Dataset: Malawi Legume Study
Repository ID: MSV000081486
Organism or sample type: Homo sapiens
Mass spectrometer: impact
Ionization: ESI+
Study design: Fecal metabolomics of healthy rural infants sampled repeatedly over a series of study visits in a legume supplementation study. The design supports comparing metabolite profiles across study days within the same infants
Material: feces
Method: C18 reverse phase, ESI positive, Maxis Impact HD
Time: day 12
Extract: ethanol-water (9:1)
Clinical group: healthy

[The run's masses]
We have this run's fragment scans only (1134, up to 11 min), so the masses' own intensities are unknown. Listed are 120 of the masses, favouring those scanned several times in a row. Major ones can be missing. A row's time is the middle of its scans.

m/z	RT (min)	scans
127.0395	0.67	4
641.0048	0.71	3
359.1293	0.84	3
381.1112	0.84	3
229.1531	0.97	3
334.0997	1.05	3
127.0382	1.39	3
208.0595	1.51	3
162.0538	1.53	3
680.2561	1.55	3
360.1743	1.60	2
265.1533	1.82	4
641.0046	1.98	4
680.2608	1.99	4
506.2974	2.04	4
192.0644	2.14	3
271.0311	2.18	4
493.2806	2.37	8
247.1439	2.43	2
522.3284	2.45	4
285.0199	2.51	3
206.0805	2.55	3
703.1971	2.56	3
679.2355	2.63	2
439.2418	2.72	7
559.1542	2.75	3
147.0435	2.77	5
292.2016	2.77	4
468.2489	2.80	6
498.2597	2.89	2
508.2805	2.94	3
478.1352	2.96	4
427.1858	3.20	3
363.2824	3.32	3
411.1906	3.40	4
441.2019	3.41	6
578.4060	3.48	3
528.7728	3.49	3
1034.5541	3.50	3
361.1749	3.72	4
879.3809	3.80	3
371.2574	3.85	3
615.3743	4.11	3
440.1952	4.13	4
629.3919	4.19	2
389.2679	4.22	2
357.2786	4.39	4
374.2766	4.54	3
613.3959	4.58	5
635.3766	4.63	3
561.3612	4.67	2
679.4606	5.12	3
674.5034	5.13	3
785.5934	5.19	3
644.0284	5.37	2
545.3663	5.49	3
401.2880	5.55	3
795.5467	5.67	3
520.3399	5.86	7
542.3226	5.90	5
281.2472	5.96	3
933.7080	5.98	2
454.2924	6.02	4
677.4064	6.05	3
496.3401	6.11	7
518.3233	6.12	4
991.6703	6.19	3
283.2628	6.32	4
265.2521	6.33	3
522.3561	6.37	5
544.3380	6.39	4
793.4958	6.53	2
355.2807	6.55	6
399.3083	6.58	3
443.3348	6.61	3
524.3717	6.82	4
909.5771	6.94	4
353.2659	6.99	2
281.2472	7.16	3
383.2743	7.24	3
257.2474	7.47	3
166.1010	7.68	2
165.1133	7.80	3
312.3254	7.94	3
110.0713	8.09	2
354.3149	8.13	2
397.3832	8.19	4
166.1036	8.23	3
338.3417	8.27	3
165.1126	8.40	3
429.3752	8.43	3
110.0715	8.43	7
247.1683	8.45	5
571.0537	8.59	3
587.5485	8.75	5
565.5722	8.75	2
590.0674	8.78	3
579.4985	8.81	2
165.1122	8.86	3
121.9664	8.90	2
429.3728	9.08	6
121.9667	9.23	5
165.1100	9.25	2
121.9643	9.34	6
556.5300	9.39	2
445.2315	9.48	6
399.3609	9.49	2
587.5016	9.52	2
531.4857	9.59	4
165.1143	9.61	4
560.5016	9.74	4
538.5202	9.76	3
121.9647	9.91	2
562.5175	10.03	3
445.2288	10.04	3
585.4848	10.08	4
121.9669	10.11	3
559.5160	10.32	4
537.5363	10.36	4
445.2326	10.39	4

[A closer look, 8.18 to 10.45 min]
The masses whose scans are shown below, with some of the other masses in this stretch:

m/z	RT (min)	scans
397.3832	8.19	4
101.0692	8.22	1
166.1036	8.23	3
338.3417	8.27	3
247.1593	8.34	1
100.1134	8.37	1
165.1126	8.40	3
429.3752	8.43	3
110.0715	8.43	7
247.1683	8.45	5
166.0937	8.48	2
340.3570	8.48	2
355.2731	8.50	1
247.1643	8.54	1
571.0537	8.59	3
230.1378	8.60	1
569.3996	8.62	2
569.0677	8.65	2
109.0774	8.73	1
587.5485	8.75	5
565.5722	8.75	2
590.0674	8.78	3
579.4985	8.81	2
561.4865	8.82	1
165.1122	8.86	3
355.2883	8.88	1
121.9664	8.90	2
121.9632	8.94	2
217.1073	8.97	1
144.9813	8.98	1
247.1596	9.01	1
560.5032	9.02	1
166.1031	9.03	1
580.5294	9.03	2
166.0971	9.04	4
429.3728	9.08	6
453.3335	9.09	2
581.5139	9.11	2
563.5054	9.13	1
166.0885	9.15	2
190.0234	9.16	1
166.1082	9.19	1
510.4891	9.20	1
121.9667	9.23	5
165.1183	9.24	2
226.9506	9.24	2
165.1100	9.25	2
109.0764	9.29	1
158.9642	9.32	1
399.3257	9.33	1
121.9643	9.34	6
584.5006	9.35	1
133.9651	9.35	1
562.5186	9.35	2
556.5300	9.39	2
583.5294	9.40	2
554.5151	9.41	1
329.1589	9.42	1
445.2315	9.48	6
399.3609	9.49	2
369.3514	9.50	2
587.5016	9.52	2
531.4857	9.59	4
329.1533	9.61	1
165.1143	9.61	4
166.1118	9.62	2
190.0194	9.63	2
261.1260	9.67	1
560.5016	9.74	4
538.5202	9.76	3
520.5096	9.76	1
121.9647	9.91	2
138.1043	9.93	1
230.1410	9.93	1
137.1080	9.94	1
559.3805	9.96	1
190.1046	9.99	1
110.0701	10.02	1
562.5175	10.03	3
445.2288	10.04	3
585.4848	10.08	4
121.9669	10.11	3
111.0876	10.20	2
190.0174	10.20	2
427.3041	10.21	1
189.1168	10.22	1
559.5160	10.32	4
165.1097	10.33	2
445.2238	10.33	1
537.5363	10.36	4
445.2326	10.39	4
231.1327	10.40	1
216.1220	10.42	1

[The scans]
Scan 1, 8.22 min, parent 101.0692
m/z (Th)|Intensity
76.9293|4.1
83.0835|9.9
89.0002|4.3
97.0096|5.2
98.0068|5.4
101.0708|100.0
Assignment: Best ion formula, uncertain: C4H9N2O+.

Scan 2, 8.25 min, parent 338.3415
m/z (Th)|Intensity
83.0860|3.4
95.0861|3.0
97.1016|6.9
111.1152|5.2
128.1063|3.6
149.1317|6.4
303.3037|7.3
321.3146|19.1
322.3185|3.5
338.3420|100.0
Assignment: C22H44NO+; most likely C22H43NO as [M+H]+. No structure assigned. Confidence 0.96. Class: Fatty Acyls.
Annotated peaks:
m/z 83.0860 C6H11+
m/z 95.0861 C7H11+
m/z 97.1016 C7H13+
m/z 128.1063 C7H14NO+
m/z 149.1317 C11H17+
m/z 303.3037 C22H39+
m/z 321.3146 C22H41O+
m/z 338.3420 C22H44NO+ (precursor)

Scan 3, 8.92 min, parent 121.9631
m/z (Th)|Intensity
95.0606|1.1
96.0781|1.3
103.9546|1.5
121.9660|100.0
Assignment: Reads as inorganic or metal-containing ion. This scan alone may not settle the call. Confidence 0.59.

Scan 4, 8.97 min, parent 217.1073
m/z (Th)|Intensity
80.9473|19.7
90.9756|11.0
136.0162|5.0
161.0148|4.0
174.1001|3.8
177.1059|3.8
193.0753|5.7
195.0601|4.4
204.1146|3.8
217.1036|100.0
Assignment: Reads as inorganic or metal-containing ion. This scan alone may not settle the call. Confidence 0.78.

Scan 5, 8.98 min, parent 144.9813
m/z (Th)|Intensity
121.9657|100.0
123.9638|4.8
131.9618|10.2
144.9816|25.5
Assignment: Reads as inorganic or metal-containing ion. Confidence 0.80.

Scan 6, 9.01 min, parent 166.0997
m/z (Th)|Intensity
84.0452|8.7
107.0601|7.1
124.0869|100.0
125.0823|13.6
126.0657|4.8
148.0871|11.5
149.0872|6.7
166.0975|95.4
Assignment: Unassigned.

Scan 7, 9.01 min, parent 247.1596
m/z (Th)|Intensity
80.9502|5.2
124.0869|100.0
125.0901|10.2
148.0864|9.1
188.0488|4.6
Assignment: No confident match or formula.

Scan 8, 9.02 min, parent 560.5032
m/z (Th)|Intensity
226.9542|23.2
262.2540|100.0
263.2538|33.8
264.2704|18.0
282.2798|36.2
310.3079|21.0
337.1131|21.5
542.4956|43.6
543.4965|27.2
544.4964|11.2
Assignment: Best ion formula, uncertain: C36H66NO3+.

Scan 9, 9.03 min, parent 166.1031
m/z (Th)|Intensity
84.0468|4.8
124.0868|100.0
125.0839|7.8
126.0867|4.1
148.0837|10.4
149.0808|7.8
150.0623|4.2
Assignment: Unknown.

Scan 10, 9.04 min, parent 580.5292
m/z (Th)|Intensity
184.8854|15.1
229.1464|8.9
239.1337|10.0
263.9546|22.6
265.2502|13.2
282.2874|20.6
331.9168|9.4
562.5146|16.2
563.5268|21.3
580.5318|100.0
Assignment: The ion is C36H70NO4+. This scan alone may not settle the call.

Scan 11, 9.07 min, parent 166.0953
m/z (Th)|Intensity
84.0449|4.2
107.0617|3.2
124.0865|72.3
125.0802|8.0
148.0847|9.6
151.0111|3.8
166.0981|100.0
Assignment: Mass differences fit H2O to 148.0847. Small ions: 124.0865 C6H10N3+.

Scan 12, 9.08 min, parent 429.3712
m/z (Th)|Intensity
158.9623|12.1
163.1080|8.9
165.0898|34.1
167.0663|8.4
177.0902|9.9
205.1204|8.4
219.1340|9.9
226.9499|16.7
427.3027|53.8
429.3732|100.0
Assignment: The ion is C29H49O2+. This scan alone may not settle the call.

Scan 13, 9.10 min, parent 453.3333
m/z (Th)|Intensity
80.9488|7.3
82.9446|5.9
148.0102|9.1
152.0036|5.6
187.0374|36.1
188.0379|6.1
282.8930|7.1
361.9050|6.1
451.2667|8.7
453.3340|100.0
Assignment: Best ion formula, uncertain: C28H46NaO3+. This scan alone may not settle the call.

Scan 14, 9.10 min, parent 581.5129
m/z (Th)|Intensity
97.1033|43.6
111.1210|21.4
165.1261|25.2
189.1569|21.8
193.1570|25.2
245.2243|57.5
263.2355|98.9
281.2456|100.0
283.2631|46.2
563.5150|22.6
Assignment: The ion is C36H69O5+.

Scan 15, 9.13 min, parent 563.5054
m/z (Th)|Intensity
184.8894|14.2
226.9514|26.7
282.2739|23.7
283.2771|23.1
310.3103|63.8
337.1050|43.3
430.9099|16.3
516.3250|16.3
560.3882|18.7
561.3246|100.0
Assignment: Best ion formula, uncertain: C36H67O4+. This scan alone may not settle the call. Some main peaks are unassigned, so the spectrum may be mixed.

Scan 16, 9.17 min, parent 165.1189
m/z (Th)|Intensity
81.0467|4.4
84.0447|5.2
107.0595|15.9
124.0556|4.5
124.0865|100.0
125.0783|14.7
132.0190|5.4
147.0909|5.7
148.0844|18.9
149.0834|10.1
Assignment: No confident match or formula.

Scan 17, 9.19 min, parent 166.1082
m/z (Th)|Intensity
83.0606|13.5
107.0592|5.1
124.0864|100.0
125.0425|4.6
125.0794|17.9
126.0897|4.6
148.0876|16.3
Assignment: Small ions: 124.0864 C6H10N3+, 83.0606 C4H7N2+.

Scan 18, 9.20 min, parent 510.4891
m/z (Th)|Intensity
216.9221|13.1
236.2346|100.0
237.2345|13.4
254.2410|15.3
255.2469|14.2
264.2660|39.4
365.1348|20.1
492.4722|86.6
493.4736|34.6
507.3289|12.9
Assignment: Best ion formula, uncertain: C32H64NO3+. Some main peaks are unassigned, so the spectrum may be mixed.

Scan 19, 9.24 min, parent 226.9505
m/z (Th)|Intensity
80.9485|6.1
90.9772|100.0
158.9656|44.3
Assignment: Reads as salt cluster ion. Confidence 0.80.

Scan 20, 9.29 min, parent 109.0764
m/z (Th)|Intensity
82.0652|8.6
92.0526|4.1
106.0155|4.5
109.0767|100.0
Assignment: Best ion formula, uncertain: C6H9N2+. Confidence 0.52.
Annotated peaks:
m/z 82.0652 C5H8N+
m/z 109.0767 C6H9N2+ (precursor)
Ranked candidates for C6H8N2 [M+H]+:
2,5-dimethylpyrazine, Cc1cnc(C)cn1 27%
none of these 73%

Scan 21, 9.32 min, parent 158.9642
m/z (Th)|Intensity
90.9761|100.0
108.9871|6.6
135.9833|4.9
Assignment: Reads as salt cluster ion. Confidence 0.65.

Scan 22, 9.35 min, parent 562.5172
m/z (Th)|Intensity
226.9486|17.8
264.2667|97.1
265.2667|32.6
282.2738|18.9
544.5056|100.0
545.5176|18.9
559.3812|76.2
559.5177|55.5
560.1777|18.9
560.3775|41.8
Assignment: Best ion formula, uncertain: C36H68NO3+.

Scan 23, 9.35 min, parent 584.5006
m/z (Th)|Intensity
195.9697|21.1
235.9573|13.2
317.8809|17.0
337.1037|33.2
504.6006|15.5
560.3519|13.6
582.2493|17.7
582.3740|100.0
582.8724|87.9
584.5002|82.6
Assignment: The ion is C36H67NNaO3+. Another ion of the same compound would help confirm this. Some main peaks are unassigned, so the spectrum may be mixed.

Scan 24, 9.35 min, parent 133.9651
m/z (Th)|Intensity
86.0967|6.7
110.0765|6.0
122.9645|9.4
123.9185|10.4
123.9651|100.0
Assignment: Reads as inorganic or metal-containing ion. Confidence 0.65.

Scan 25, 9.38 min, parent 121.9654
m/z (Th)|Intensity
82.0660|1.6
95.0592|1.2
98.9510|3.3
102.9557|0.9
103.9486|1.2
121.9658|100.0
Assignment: Reads as inorganic or metal-containing ion. Confidence 0.80.

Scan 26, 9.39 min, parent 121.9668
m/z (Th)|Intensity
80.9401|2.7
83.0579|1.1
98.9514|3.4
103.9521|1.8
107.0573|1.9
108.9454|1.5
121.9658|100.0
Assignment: Reads as inorganic or metal-containing ion. Confidence 0.80.

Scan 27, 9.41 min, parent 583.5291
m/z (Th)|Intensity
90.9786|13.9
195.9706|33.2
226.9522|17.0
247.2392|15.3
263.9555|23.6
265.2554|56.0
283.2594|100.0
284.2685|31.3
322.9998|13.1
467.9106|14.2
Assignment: The ion is C36H71O5+. This scan alone may not settle the call. Some main peaks are unassigned, so the spectrum may be mixed.

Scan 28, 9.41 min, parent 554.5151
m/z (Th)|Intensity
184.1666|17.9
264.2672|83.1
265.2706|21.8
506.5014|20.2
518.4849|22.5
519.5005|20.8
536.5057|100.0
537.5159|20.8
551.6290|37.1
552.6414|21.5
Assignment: Best ion formula, uncertain: C34H68NO4+.

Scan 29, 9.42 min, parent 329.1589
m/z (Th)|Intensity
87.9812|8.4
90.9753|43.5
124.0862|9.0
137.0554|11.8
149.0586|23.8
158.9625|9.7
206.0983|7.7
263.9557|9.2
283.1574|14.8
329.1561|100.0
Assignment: Small ions: 124.0862 C6H10N3+.

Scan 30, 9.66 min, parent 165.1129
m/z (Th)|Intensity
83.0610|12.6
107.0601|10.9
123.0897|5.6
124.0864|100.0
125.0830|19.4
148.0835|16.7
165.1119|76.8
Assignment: The ion is C8H13N4+. Confidence 1.00.
Annotated peaks:
m/z 83.0610 C4H7N2+
m/z 107.0601 C6H7N2+
m/z 124.0864 C6H10N3+
m/z 165.1119 C8H13N4+ (precursor)

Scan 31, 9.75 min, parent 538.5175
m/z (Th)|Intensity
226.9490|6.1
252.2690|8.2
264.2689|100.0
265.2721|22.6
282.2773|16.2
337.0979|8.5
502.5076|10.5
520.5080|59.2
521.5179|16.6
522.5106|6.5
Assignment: The fragments point to ceramide: Cer 18:1;O2/16:0, C34H67NO3, [M+H]+.
Annotated peaks:
m/z 252.2690 C17H34N+
m/z 264.2689 C18H34N+
m/z 520.5080 C34H66NO2+

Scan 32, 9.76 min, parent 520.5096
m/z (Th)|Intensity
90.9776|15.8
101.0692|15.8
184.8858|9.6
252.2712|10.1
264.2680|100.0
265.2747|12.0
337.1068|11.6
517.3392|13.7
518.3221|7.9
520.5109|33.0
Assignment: Best ion formula, uncertain: C34H66NO2+. Confidence 0.84.
Annotated peaks:
m/z 264.2680 C18H34N+
m/z 520.5109 C34H66NO2+ (precursor)

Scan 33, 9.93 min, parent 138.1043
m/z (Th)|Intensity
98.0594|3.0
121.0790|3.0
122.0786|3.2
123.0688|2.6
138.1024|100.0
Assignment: C7H12N3+; most likely C7H11N3 as [M+H]+. No structure assigned.

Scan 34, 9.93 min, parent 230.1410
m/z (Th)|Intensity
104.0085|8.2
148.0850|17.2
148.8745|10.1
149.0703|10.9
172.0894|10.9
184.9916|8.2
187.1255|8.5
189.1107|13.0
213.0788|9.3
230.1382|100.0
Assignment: Unknown.

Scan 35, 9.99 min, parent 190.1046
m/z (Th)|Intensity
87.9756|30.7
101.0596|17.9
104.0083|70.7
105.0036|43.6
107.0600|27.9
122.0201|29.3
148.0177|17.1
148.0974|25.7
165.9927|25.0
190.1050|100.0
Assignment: Small ions: 107.0600 C6H7N2+.

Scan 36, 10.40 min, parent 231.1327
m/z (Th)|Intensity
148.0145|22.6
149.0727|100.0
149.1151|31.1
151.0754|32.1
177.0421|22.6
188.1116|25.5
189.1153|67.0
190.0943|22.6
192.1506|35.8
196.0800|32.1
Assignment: Not annotated.

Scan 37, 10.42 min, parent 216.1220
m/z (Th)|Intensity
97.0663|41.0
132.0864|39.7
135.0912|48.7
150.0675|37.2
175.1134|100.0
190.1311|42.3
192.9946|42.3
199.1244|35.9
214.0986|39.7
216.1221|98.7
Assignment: Small ions: 135.0912 C8H11N2+.

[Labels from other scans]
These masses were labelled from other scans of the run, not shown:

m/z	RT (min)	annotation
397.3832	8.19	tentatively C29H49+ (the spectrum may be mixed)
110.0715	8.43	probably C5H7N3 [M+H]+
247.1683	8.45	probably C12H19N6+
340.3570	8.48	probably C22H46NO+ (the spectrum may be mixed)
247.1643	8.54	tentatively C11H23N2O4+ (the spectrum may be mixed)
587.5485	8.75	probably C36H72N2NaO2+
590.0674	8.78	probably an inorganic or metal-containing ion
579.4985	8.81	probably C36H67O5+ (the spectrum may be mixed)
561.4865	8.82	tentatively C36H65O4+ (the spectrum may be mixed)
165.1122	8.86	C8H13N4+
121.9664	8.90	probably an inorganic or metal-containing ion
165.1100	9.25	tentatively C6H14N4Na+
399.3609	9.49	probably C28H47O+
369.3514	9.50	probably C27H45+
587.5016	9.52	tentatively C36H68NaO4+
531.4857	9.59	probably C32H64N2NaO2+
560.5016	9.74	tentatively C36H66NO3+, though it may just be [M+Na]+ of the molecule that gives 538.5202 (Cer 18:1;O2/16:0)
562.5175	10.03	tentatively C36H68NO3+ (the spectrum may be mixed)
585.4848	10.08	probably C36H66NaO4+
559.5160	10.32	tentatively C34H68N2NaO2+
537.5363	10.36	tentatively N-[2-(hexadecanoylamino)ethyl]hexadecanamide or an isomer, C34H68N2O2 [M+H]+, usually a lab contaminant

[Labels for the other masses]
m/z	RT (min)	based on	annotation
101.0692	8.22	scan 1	tentatively C4H9N2O+
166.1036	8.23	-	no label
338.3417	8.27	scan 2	probably C22H43NO [M+H]+
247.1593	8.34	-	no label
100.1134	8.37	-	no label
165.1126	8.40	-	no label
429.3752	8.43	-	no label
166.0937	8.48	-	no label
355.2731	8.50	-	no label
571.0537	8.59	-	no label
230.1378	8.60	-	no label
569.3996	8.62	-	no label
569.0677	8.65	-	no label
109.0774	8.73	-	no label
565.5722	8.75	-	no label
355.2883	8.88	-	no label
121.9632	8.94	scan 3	probably an inorganic or metal-containing ion
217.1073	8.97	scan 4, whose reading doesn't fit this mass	no label
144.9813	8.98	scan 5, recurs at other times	probably an inorganic or metal-containing ion (perhaps background, or a peak's tail)
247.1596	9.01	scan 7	no label
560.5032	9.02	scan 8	tentatively C36H66NO3+
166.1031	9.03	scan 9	no label
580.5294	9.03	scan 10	probably C36H70NO4+
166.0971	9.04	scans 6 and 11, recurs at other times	no label (perhaps background, or a peak's tail)
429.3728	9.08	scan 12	probably C29H49O2+
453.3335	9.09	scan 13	tentatively C28H46NaO3+
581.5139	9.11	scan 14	probably C36H69O5+
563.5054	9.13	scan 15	tentatively C36H67O4+ (the spectrum may be mixed)
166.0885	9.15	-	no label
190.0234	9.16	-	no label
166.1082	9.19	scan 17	no label
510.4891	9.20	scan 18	tentatively C32H64NO3+ (the spectrum may be mixed)
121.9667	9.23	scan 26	probably an inorganic or metal-containing ion
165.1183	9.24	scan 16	no label
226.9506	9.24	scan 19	probably a salt cluster ion
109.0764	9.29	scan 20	tentatively C6H9N2+
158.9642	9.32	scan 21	probably a salt cluster ion
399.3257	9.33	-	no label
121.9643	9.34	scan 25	probably an inorganic or metal-containing ion
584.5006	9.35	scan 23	probably C36H67NNaO3+ (the spectrum may be mixed)
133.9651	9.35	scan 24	probably an inorganic or metal-containing ion
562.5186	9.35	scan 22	tentatively C36H68NO3+
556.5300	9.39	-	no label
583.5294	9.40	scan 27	probably C36H71O5+ (the spectrum may be mixed)
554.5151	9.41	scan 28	tentatively C34H68NO4+
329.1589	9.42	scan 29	no label
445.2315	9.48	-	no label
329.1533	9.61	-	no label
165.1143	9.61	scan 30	C8H13N4+
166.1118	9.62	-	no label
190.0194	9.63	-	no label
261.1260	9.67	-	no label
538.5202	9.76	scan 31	Cer 18:1;O2/16:0, C34H67NO3 [M+H]+
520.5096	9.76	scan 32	tentatively C34H66NO2+
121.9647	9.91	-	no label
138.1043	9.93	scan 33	probably C7H11N3 [M+H]+
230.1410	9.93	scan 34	no label
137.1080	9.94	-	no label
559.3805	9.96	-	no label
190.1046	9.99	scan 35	no label
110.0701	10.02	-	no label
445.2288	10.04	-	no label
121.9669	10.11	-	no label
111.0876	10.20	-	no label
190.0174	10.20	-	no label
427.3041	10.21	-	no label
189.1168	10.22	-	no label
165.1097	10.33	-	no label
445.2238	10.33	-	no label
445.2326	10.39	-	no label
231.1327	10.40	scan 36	no label
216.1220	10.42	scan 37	no label